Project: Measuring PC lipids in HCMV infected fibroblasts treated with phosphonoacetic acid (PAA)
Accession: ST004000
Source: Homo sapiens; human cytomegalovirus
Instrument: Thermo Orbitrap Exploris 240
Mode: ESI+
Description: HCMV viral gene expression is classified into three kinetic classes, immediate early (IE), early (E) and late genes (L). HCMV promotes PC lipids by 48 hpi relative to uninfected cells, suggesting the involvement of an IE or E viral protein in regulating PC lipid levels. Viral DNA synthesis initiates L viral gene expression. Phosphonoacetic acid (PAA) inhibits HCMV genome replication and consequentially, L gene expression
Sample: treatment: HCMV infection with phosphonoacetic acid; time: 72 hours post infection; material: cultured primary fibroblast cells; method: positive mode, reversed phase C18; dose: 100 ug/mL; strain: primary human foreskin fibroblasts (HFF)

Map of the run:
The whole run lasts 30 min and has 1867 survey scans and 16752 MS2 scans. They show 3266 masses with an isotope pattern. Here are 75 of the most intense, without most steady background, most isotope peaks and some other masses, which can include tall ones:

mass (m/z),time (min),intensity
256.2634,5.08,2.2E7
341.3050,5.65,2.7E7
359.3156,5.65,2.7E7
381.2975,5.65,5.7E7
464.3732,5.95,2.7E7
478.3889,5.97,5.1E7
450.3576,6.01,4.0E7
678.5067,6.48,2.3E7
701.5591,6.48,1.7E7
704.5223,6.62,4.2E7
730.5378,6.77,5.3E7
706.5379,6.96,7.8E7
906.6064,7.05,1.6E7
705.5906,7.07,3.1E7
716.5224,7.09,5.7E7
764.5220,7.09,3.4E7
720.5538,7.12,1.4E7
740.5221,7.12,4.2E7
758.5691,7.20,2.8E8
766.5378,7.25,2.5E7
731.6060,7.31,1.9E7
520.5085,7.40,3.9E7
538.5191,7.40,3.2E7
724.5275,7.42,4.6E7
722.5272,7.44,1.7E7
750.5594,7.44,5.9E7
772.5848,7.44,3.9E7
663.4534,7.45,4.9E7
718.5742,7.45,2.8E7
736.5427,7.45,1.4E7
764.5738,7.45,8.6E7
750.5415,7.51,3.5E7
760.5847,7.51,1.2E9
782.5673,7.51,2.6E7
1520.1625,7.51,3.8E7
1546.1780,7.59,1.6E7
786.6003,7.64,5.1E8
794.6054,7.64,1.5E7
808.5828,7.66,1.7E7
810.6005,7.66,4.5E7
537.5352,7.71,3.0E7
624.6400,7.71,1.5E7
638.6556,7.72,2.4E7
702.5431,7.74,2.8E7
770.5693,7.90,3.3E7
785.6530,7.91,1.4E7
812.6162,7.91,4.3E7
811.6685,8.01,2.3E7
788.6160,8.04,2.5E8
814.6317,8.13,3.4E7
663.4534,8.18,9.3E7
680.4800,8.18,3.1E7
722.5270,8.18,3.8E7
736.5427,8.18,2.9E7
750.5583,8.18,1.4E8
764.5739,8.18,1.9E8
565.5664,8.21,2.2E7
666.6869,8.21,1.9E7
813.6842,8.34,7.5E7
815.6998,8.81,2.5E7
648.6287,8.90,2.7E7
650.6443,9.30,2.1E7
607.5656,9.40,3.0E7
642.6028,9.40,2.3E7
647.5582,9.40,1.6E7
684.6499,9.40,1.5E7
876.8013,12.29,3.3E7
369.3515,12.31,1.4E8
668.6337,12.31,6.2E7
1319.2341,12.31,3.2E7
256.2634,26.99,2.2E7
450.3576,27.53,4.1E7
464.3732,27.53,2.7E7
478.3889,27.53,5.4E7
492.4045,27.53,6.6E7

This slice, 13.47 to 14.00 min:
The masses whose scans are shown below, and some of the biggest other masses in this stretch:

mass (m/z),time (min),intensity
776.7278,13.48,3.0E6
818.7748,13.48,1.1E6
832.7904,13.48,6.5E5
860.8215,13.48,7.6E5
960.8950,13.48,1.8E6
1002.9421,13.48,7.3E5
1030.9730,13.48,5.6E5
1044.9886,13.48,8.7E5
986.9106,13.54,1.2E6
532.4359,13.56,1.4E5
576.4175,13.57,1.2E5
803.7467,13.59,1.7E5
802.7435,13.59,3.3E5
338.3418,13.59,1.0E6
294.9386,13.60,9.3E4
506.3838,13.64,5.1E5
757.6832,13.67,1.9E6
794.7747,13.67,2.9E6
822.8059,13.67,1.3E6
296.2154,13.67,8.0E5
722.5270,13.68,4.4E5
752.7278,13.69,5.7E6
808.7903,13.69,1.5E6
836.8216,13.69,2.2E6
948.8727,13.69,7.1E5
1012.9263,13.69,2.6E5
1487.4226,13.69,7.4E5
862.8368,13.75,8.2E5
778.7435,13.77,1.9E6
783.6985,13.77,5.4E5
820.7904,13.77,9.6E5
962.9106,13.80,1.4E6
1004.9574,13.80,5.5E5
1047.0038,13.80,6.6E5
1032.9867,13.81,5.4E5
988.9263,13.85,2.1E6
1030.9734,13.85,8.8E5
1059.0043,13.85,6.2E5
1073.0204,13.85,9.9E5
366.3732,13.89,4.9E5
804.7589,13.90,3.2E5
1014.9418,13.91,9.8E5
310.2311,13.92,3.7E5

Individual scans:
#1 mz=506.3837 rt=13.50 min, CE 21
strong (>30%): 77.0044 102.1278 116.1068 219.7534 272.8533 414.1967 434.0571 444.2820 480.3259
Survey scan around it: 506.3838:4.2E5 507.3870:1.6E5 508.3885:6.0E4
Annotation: Likely formula C30H51NO5 ([M+H]+, ion C30H52NO5+). Some main peaks are unassigned, so the spectrum may be mixed.

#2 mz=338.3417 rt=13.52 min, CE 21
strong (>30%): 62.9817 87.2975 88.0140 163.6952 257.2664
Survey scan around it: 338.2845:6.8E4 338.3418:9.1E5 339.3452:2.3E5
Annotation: Ion formula C22H44NO+; adduct and structure open. This scan alone may not settle the call. Some main peaks are unassigned, so the spectrum may be mixed.

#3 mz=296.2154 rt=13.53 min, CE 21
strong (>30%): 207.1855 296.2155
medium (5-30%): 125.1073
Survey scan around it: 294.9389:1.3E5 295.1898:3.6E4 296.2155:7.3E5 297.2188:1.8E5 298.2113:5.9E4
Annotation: Candidate ion formulas, none certain: C16H30N3S+, score 0.87.

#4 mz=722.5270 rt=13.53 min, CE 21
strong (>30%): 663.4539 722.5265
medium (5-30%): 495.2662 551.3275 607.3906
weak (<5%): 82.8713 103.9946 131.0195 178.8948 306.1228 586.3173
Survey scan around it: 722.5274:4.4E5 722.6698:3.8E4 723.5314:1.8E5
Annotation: Mass differences fit C3H9N to 663.4539.

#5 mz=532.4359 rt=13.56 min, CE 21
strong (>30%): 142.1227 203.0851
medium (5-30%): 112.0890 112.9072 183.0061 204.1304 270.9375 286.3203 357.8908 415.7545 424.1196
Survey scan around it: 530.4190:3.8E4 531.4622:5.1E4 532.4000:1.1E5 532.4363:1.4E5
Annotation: Candidate ion formulas, none certain: C33H58NO4+, score 0.42.

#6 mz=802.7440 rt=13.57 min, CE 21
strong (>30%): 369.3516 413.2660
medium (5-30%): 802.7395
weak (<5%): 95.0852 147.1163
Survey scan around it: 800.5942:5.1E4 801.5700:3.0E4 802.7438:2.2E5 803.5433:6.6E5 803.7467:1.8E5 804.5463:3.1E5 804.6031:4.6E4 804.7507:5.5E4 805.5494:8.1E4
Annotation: Best ion formula, uncertain: C55H96NO2+. Some main peaks are unassigned, so the spectrum may be mixed.

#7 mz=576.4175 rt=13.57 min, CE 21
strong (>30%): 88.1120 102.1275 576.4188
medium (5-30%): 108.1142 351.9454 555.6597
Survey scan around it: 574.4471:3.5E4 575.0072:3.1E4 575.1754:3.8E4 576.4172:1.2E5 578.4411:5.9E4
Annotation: Not annotated.

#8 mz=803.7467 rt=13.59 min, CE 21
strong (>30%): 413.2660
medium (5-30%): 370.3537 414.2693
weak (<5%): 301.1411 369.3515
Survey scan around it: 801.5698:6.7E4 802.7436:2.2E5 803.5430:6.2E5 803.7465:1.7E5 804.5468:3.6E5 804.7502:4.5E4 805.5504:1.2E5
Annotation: Best ion formula, uncertain: C55H96NO2+. What was isolated is the M+1 isotope of that ion. The spectrum may be mixed.

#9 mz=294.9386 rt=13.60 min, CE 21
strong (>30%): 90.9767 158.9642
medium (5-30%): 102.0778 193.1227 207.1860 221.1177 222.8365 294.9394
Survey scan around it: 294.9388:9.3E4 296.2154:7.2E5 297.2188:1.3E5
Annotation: Likely salt cluster ion. (p = 0.95)

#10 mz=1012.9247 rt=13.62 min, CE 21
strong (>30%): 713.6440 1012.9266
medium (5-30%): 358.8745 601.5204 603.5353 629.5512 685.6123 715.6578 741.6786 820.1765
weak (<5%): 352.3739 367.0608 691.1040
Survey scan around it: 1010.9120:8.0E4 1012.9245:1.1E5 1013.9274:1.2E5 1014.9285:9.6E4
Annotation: Lipid: TG 62:4 (C65H118O6, [M+NH4]+).

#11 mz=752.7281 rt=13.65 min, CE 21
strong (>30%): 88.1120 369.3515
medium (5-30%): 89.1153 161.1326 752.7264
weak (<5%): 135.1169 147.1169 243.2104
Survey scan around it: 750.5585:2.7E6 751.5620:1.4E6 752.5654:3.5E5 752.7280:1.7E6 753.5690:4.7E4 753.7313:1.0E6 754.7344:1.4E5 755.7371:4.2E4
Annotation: Ion formula C51H94NO2+; adduct and structure open. (p = 1.00)

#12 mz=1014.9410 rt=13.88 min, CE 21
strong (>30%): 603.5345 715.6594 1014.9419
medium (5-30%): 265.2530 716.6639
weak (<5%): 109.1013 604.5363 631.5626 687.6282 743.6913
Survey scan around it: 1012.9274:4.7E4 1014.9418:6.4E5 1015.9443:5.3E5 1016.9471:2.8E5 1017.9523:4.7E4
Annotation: triacylglycerol; TG 62:3; C65H120O6; [M+NH4]+. Sum composition; the individual chains are not resolved.

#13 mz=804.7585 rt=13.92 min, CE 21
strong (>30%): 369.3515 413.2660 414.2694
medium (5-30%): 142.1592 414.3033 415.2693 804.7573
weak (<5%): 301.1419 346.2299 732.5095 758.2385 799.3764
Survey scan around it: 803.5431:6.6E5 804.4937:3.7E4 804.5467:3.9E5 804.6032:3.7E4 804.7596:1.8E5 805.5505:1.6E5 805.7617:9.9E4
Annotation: Best ion formula, uncertain: C55H98NO2+. This scan alone may not settle the call. Some main peaks are unassigned, so the spectrum may be mixed. The spectrum may be mixed.

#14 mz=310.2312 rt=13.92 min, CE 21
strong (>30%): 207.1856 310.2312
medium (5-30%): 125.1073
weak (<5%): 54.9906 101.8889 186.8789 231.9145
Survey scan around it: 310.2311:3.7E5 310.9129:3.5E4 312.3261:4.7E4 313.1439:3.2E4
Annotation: Tentatively N,N'-dicyclohexylthiomorpholine-4-carboximidamide, C1CCC(N=C(NC2CCCCC2)N2CCSCC2)CC1 (C17H31N3S, [M+H]+). This scan alone may not settle the call. (p = 0.52).
Ranked candidates for C17H31N3S [M+H]+:
  N,N'-dicyclohexylthiomorpholine-4-carboximidamide, C1CCC(N=C(NC2CCCCC2)N2CCSCC2)CC1: 52%
  other: 48%

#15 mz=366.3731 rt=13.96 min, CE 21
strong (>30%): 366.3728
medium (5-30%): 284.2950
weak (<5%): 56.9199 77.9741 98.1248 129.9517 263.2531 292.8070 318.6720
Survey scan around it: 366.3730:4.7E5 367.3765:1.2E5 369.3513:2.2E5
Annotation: Best ion formula, uncertain: C24H48NO+. (p = 0.51).
Ranked candidates for C24H47NO [M+H]+:
  N-cyclohexyloctadecanamide, CCCCCCCCCCCCCCCCCC(=O)NC1CCCCC1: 12%
  other: 88%

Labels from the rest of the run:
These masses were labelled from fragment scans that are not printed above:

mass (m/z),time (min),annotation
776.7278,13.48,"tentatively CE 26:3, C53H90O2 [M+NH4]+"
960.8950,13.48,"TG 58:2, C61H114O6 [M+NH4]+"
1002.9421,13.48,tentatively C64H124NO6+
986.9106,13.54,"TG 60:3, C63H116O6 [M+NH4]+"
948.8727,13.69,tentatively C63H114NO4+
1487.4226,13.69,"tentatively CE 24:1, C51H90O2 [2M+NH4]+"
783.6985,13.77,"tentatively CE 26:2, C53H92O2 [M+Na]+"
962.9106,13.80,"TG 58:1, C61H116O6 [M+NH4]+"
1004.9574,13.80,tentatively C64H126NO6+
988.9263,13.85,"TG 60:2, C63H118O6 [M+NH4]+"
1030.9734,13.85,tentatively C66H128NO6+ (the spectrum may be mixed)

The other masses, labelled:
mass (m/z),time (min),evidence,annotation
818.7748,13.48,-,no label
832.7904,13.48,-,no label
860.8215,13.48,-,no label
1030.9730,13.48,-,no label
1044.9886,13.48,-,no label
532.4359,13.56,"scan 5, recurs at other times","no label (perhaps background, or a peak's tail)"
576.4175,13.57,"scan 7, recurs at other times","no label (perhaps background, or a peak's tail)"
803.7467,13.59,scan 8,perhaps an isotope peak of C55H96NO2+
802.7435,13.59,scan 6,tentatively C55H96NO2+ (the spectrum may be mixed)
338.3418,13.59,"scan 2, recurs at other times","probably C22H44NO+ (the spectrum may be mixed) (perhaps background, or a peak's tail)"
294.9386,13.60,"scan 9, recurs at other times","probably a salt cluster ion (perhaps background, or a peak's tail)"
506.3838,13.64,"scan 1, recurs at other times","probably C30H51NO5 [M+H]+ (the spectrum may be mixed) (perhaps background, or a peak's tail)"
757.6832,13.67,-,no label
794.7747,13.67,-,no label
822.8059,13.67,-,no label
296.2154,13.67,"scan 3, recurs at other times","no label (perhaps background, or a peak's tail)"
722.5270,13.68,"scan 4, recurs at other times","no label (perhaps background, or a peak's tail)"
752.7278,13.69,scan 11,C51H94NO2+
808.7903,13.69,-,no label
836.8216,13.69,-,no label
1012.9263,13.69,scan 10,"TG 62:4, C65H118O6 [M+NH4]+"
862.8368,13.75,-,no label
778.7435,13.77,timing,probably [M+NH4]+ of the molecule that gives 783.6985 (tentatively CE 26:2)
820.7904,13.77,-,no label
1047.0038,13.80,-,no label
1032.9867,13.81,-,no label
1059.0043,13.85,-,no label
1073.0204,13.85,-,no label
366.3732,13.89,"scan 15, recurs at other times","tentatively C24H48NO+ (perhaps background, or a peak's tail)"
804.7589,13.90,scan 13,tentatively C55H98NO2+ (the spectrum may be mixed)
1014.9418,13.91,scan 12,"TG 62:3, C65H120O6 [M+NH4]+"
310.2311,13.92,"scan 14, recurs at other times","tentatively N,N'-dicyclohexylthiomorpholine-4-carboximidamide, C17H31N3S [M+H]+ (perhaps background, or a peak's tail)"

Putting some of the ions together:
- At 13.77 min, 2 masses probably come from one molecule, tentatively CE 26:2 (C53H92O2): 783.6985 [M+Na]+ and 778.7435 [M+NH4]+.